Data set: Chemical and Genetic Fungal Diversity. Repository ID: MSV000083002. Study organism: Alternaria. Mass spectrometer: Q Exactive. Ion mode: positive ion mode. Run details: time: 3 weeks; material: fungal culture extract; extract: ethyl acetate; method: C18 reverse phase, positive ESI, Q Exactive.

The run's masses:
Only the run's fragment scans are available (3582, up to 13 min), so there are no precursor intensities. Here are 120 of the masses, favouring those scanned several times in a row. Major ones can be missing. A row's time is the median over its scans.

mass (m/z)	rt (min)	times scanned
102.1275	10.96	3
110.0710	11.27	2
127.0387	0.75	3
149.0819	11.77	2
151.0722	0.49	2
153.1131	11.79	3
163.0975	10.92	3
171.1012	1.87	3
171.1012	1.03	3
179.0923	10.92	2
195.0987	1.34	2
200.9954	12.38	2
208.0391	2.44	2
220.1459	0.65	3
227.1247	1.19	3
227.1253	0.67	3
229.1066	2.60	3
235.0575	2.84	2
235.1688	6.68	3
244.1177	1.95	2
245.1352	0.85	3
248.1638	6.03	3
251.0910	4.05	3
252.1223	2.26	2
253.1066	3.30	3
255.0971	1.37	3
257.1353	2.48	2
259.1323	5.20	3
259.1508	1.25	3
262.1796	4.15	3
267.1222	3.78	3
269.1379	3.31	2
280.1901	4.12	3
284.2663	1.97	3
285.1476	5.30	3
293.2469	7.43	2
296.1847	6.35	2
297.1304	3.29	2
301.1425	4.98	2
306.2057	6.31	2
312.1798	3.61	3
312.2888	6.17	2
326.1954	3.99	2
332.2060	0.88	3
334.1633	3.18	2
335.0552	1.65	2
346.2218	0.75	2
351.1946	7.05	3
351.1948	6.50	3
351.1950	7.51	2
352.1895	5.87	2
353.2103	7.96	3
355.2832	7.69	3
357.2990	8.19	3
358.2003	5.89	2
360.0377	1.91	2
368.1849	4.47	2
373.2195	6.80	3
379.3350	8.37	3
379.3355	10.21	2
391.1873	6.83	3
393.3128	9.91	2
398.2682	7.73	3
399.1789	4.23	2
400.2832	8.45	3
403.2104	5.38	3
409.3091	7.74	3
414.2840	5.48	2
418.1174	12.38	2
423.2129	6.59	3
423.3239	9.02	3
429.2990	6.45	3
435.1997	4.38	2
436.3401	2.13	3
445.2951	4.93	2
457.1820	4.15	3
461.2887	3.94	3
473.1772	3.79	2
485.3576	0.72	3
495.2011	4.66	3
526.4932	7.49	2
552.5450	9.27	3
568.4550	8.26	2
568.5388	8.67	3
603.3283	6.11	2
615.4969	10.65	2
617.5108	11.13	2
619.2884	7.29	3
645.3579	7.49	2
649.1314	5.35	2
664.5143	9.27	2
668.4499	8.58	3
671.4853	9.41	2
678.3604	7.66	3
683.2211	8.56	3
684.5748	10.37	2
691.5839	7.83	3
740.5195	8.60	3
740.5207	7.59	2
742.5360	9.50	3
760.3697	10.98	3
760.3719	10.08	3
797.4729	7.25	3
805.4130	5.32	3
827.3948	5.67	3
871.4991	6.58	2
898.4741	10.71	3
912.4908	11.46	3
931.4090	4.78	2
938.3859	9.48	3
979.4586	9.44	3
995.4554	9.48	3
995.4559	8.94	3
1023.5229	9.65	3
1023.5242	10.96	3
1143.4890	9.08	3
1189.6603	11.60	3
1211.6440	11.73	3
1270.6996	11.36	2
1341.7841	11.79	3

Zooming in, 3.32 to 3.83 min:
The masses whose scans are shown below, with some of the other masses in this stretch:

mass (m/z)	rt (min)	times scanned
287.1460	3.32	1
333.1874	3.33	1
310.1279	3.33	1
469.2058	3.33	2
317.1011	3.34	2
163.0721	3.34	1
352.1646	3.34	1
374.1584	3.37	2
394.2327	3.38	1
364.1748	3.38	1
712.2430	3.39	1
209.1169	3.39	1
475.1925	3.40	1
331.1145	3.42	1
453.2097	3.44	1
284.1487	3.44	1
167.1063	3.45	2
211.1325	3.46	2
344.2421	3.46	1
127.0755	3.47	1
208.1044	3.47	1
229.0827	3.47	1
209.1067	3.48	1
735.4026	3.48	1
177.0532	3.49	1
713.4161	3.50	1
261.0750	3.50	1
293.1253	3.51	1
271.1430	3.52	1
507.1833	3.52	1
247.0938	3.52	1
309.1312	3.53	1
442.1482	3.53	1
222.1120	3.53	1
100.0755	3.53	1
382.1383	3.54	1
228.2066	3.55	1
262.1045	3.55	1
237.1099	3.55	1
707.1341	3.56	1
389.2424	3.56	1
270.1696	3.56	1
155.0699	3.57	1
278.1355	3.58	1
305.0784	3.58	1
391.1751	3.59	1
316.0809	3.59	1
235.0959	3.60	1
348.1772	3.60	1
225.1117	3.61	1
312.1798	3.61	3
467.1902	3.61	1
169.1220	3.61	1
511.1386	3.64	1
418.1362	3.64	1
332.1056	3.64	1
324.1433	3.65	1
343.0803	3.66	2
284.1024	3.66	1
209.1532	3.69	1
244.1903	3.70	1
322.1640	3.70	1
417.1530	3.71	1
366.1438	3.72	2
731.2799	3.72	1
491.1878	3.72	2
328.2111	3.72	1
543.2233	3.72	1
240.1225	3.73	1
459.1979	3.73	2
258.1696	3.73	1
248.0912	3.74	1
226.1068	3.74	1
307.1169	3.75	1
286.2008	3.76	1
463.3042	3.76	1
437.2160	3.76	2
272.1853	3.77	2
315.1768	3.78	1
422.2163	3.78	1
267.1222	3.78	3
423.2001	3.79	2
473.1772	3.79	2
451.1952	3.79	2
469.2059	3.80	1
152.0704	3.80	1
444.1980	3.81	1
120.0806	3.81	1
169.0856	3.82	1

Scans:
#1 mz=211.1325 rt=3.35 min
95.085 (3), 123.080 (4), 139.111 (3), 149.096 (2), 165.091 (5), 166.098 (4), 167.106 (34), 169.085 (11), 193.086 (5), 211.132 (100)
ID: Peaks explained: 169.085 C9H13O3+, 167.106 C10H15O2+, 165.091 C10H13O2+. Likely formula C12H18O3 ([M+H]+, ion C12H19O3+).

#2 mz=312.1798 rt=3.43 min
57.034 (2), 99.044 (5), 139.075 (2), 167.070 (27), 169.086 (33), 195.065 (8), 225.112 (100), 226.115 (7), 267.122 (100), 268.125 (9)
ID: Fragment formulas: 267.122 C14H19O5+, 225.112 C12H17O4+. Likely formula C16H22O5 ([M+NH4]+, ion C16H26NO5+).

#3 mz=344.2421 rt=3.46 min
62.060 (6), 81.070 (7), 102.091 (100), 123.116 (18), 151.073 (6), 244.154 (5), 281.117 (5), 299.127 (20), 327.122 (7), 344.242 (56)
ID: Assigned ions: 244.154 C12H22NO4+, 123.116 C9H15+, 102.091 C5H12NO+, 81.070 C6H9+, 62.060 C2H8NO+. Likely formula C18H33NO5 ([M+H]+, ion C18H34NO5+). Likely class: Fatty Acyls.
Structure candidates for C18H33NO5 [M+H]+, most likely first:
  CCCOC(=O)CCC(=O)OC1CC(C)(C)N(CCO)C(C)(C)C1 (in silico), p=0.07
  CC(C)OC(=O)CCC(=O)OC1CC(C)(C)N(CCO)C(C)(C)C1 (in silico), p=0.04
  other, p=0.89

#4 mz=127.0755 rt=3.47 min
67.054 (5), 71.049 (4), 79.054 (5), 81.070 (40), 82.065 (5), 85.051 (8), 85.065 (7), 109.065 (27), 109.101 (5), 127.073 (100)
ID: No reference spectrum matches. No confident formula. Neutral losses: H2O to 109.065, C2H2O to 85.065, CH2O2 to 81.070, C2H4O2 to 67.054. Small ions: 109.065 C7H9O+, 85.065 C5H9O+, 82.065 C5H8N+, 81.070 C6H9+, 67.054 C5H7+.

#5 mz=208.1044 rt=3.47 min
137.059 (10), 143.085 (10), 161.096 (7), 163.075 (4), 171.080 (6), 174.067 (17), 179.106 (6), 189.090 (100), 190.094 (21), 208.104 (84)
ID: The ion is C12H15O3+. The selected precursor is its M+1 isotope peak.

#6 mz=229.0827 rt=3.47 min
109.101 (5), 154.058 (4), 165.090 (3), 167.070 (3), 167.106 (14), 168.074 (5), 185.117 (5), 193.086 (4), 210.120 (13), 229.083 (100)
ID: Best ion formula, uncertain: C12H14NaO3+. Another ion of the same compound would help confirm this.

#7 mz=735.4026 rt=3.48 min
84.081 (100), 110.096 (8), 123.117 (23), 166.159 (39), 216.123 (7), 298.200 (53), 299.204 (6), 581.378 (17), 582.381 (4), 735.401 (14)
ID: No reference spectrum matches. No confident formula. Small ions: 166.159 C11H20N+, 123.117 C9H15+, 110.096 C7H12N+, 84.081 C5H10N+.

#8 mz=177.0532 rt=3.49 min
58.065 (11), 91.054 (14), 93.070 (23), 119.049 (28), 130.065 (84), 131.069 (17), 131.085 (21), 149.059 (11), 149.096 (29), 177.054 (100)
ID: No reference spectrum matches. No confident formula. Neutral losses: CO to 149.059, C3H2O3 to 91.054. Small ions: 93.070 C7H9+, 91.054 C7H7+, 58.065 C3H8N+.

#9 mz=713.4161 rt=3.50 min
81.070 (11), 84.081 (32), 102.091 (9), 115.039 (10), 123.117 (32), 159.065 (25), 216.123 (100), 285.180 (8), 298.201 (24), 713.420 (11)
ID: Assigned product ions: 216.123 C10H18NO4+, 123.117 C9H15+, 84.081 C5H10N+. Best ion formula, uncertain: C36H61N2O12+.

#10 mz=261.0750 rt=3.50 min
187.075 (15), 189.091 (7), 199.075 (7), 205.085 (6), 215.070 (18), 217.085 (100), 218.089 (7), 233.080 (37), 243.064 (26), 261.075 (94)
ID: Peaks explained: 243.064 C14H11O4+, 233.080 C13H13O4+, 217.085 C13H13O3+, 215.070 C13H11O3+, 199.075 C13H11O2+, 187.075 C12H11O2+. The ion is C14H13O5+.

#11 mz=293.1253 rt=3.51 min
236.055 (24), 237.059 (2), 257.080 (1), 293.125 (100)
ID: [M+Na]+ of C16H18N2O2; best candidate, uncertain: Quinolactacin A, CCC(C)C1N=C(O)c2c1n(C)c1ccccc1c2=O. Likely class: Quinolines and derivatives.
Structure candidates for C16H18N2O2 [M+Na]+, most likely first:
  Quinolactacin A, CCC(C)C1N=C(O)c2c1n(C)c1ccccc1c2=O, p=0.59
  Quinolactacin E, CC(C)CC1NC(=O)c2c1n(C)c1ccccc1c2=O, p=0.09
  other, p=0.32

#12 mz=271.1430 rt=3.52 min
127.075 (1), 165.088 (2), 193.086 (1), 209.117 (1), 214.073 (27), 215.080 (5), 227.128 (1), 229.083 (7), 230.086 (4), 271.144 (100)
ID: Comes out with scan 11, and the two masses fit one molecule, C16H18N2O2, as [M+Na]+ there and [M+H]+ here. So this ion is probably C16H19N2O2+.
Structure candidates for C16H18N2O2 [M+H]+, most likely first:
  Quinolactacin A, CCC(C)C1N=C(O)c2c1n(C)c1ccccc1c2=O, p=0.42
  Quinocitrinine B, CCC(C)C1NC(=O)c2cc3ccc(=O)cc-3n(C)c21, p=0.23
  Quinolactacin E, CC(C)CC1NC(=O)c2c1n(C)c1ccccc1c2=O, p=0.03
  other, p=0.32

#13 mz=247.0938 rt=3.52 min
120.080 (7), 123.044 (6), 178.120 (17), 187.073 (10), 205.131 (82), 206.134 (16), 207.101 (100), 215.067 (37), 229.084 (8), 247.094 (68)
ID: Assigned ions: 215.067 C11H12NaO3+, 207.101 C12H15O3+, 187.073 C10H12NaO2+. Likely formula C12H16O4 ([M+Na]+, ion C12H16NaO4+).

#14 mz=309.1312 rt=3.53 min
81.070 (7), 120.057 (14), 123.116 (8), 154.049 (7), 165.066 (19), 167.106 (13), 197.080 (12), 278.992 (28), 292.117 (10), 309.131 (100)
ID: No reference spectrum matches. No confident formula. Small ions: 123.116 C9H15+, 81.070 C6H9+.

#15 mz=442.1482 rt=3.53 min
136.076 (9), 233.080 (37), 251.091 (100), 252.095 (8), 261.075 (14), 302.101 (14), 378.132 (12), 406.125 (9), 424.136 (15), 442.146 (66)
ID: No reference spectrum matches. Tentative formulas, best first: C15H28N3O10S+ 0.13. Neutral losses: CH2O2 + H2O to 378.132. Small ions: 136.076 C8H10NO+.

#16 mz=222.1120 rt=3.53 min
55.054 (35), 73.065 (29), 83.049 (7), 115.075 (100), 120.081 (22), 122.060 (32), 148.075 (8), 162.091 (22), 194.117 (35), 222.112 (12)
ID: Assigned product ions: 115.075 C6H11O2+, 55.054 C4H7+. The ion is C12H16NO3+.

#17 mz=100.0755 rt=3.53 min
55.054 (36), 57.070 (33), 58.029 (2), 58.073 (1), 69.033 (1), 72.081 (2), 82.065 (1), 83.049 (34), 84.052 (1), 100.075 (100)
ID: Fragment formulas: 83.049 C5H7O+, 72.081 C4H10N+, 57.070 C4H9+, 55.054 C4H7+. The ion is C5H10NO+.

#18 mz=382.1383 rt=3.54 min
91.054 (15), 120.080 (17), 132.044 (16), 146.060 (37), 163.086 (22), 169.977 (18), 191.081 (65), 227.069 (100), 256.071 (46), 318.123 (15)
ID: Likely formula C20H19N3O5 ([M+H]+, ion C20H20N3O5+).

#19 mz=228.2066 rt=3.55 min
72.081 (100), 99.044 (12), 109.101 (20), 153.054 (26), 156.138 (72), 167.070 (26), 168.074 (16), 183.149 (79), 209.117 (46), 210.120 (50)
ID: The ion is C12H26N3O+. This scan alone may not settle the call.

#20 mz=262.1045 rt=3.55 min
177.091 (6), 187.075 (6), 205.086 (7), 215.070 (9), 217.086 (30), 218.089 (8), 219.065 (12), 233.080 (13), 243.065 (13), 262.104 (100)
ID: Best ion formula, uncertain: C12H17NNaO4+. This scan alone may not settle the call.

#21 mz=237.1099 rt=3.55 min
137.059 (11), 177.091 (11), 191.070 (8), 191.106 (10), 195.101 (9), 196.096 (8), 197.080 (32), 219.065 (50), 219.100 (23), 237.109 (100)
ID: Best ion formula, uncertain: C11H18NaO4+. Another ion of the same compound would help confirm this.

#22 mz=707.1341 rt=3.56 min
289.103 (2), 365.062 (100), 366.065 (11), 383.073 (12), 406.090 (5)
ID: Assigned product ions: 383.073 C18H16NaO8+, 365.062 C18H14NaO7+. Best ion formula, uncertain: C36H28NaO14+.

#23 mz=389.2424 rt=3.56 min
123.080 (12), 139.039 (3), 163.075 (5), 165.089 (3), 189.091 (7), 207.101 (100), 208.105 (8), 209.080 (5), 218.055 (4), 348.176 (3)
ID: Fragments: 207.101 C12H15O3+, 123.080 C8H11O+. Likely formula C22H32N2O4 ([M+H]+, ion C22H33N2O4+).

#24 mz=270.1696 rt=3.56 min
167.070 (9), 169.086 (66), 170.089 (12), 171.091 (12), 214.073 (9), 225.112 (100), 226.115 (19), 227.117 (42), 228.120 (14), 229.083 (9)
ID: Peaks explained: 225.112 C12H17O4+, 169.086 C9H13O3+, 167.070 C9H11O3+. Likely formula C14H20O4 ([M+NH4]+, ion C14H24NO4+).

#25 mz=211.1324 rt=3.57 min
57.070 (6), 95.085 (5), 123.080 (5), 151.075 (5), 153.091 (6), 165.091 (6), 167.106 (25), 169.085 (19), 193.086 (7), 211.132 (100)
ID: Peaks explained: 169.085 C9H13O3+, 167.106 C10H15O2+, 153.091 C9H13O2+. The ion is C12H19O3+.

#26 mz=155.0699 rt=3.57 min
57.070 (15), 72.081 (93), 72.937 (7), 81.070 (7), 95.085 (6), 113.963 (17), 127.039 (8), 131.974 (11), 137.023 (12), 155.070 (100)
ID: Assigned ions: 127.039 C6H7O3+, 57.070 C4H9+. Likely formula C8H10O3 ([M+H]+, ion C8H11O3+). Some main peaks are unassigned, so the spectrum may be mixed.

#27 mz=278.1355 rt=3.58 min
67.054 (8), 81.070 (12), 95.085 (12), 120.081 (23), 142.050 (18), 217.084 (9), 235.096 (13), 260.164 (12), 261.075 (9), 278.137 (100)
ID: Best ion formula, uncertain: C13H21NNaO4+. Another ion of the same compound would help confirm this.

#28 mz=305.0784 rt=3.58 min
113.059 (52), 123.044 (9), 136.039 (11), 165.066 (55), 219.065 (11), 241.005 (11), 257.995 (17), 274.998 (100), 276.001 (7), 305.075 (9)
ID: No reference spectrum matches. No confident formula. Small ions: 123.044 C7H7O2+, 113.059 C6H9O2+.

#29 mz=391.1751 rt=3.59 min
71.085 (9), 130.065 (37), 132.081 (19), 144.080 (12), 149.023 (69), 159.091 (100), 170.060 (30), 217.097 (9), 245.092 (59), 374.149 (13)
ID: Characteristic ions: 159.091 tryptophan immonium. [M+H]+, C22H22N4O3, NC(Cc1c[nH]c2ccccc12)C(=O)NC(Cc1c[nH]c2ccccc12)C(=O)O, H-trp-trp-oh [level 2] Stereochemistry is not determined. (Organic acids and derivatives > Carboxylic acids and derivatives)

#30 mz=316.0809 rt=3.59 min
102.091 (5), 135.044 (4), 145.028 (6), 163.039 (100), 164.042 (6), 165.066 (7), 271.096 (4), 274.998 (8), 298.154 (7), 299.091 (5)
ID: Fragments: 163.039 C9H7O3+, 145.028 C9H5O2+, 135.044 C8H7O2+. The ion is C16H14NO6+.

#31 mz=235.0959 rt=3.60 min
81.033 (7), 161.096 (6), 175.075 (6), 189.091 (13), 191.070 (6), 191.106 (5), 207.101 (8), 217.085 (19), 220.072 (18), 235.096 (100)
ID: The ion is C13H15O4+.

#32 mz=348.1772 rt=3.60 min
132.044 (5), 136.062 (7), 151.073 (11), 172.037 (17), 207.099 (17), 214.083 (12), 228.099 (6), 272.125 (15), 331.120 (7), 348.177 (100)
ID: Best ion formula, uncertain: C17H27NNaO5+. Another ion of the same compound would help confirm this.

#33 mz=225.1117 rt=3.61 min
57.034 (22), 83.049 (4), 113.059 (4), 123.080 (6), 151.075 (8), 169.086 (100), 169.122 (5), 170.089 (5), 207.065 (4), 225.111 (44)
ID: Peaks explained: 169.122 C10H17O2+, 169.086 C9H13O3+, 151.075 C9H11O2+, 123.080 C8H11O+, 83.049 C5H7O+, 57.034 C3H5O+. Likely formula C12H16O4 ([M+H]+, ion C12H17O4+). Likely class: Pyrans.
Structure candidates for C12H16O4 [M+H]+, most likely first:
  CCC(=O)C(C)c1oc(=O)c(C)c(O)c1C (in silico), p=0.11
  other, p=0.89

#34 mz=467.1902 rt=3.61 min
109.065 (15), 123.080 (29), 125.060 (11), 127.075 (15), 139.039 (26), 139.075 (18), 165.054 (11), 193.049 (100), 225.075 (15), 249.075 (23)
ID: Best ion formula, uncertain: C23H31O10+.

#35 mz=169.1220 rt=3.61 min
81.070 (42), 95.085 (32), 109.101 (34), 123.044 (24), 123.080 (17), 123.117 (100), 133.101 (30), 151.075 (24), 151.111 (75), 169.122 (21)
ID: The ion is C10H17O2+.

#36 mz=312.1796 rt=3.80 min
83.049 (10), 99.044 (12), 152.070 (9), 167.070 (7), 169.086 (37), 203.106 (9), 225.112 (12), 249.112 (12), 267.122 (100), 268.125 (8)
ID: Fragment formulas: 267.122 C14H19O5+, 249.112 C14H17O4+, 225.112 C12H17O4+, 169.086 C9H13O3+, 99.044 C5H7O2+, 83.049 C5H7O+. Likely formula C16H22O5 ([M+NH4]+, ion C16H26NO5+).

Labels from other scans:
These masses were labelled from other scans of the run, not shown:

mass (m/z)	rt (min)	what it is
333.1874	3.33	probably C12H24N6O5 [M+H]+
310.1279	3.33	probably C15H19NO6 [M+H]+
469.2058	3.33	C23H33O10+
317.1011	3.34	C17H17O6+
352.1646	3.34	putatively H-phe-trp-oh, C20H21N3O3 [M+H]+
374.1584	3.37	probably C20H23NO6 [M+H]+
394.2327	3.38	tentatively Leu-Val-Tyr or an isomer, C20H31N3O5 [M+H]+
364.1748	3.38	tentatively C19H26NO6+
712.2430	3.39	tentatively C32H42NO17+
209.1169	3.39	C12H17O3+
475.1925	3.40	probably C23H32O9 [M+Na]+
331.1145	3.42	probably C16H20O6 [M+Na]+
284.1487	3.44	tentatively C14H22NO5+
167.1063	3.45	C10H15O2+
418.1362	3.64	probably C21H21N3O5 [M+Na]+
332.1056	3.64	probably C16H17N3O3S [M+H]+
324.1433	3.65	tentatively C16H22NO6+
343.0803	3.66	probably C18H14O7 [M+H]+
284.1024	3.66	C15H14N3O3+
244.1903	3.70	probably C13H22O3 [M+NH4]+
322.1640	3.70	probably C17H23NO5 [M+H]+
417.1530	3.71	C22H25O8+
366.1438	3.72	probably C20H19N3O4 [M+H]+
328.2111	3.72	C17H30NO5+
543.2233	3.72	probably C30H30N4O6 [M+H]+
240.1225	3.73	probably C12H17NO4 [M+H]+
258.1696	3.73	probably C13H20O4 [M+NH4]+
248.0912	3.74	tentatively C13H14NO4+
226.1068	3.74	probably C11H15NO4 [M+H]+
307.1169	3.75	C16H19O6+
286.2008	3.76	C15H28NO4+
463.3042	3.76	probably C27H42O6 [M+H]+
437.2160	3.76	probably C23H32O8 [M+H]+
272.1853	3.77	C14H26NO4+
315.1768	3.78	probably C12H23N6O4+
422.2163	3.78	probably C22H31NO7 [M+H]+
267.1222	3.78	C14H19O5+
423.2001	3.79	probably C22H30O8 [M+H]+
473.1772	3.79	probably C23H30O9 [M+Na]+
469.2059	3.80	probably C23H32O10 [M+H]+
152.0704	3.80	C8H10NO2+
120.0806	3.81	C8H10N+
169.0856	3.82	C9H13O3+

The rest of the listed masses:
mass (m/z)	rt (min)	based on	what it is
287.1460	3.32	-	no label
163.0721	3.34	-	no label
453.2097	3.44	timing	probably [M+H]+ of the molecule that gives 475.1925 (C23H32O9)
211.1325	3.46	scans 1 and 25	probably C12H18O3 [M+H]+
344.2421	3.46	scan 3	probably C18H33NO5 [M+H]+
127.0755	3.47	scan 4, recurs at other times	no label (perhaps background, or a peak's tail)
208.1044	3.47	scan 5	perhaps an isotope peak of C12H15O3+
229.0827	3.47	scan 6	tentatively C12H14NaO3+
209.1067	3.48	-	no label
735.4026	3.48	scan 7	no label
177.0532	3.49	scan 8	no label
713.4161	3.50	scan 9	tentatively C36H61N2O12+
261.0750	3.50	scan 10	C14H13O5+
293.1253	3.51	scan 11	tentatively Quinolactacin A, C16H18N2O2 [M+Na]+
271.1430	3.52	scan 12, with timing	probably [M+H]+ of the molecule that gives 293.1253 (tentatively Quinolactacin A)
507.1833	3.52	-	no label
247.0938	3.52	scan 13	probably C12H16O4 [M+Na]+
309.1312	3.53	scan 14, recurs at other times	no label (perhaps background, or a peak's tail)
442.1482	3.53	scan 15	no label
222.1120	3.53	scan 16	C12H16NO3+
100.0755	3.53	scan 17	C5H10NO+
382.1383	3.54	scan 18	probably C20H19N3O5 [M+H]+
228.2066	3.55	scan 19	probably C12H26N3O+
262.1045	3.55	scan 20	tentatively C12H17NNaO4+
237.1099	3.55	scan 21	tentatively C11H18NaO4+
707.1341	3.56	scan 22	tentatively C36H28NaO14+
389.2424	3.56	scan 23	probably C22H32N2O4 [M+H]+
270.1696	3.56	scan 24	probably C14H20O4 [M+NH4]+
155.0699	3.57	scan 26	probably C8H10O3 [M+H]+ (the spectrum may be mixed)
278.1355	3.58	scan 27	tentatively C13H21NNaO4+
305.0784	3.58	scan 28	no label
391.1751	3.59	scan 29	putatively H-trp-trp-oh, C22H22N4O3 [M+H]+
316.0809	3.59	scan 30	C16H14NO6+
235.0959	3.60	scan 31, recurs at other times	C13H15O4+ (perhaps background, or a peak's tail)
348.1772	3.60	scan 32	tentatively C17H27NNaO5+
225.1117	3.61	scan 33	probably C12H16O4 [M+H]+
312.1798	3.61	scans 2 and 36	probably C16H22O5 [M+NH4]+
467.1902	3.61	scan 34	tentatively C23H31O10+
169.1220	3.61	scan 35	C10H17O2+
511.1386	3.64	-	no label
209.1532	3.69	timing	probably [M+H-H2O]+ of the molecule that gives 244.1903 (C13H22O3)
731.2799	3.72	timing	probably [2M+H]+ of the molecule that gives 366.1438 (C20H19N3O4)
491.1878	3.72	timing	probably [M+Na]+ of the molecule that gives 469.2059 (C23H32O10)
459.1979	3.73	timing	probably [M+Na]+ of the molecule that gives 437.2160 (C23H32O8)
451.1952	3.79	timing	probably [M+H-H2O]+ of the molecule that gives 469.2059 (C23H32O10)
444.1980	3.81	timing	probably [M+Na]+ of the molecule that gives 422.2163 (C22H31NO7)

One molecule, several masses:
- At 3.40 min, 2 masses probably come from one molecule, C23H32O9: 475.1925 [M+Na]+ and 453.2097 [M+H]+.
- At 3.51 min, 2 masses probably come from one molecule, tentatively Quinolactacin A (C16H18N2O2): 293.1253 [M+Na]+ and 271.1430 [M+H]+.
- At 3.70 min, 2 masses probably come from one molecule, C13H22O3: 244.1903 [M+NH4]+ and 209.1532 [M+H-H2O]+.
- At 3.72 min, 2 masses probably come from one molecule, C20H19N3O4: 366.1438 [M+H]+ and 731.2799 [2M+H]+.
- At 3.76 min, 2 masses probably come from one molecule, C23H32O8: 437.2160 [M+H]+ and 459.1979 [M+Na]+.
- At 3.78 min, 2 masses probably come from one molecule, C22H31NO7: 422.2163 [M+H]+ and 444.1980 [M+Na]+.
- At 3.80 min, 3 masses probably come from one molecule, C23H32O10: 469.2059 [M+H]+, 491.1878 [M+Na]+ and 451.1952 [M+H-H2O]+.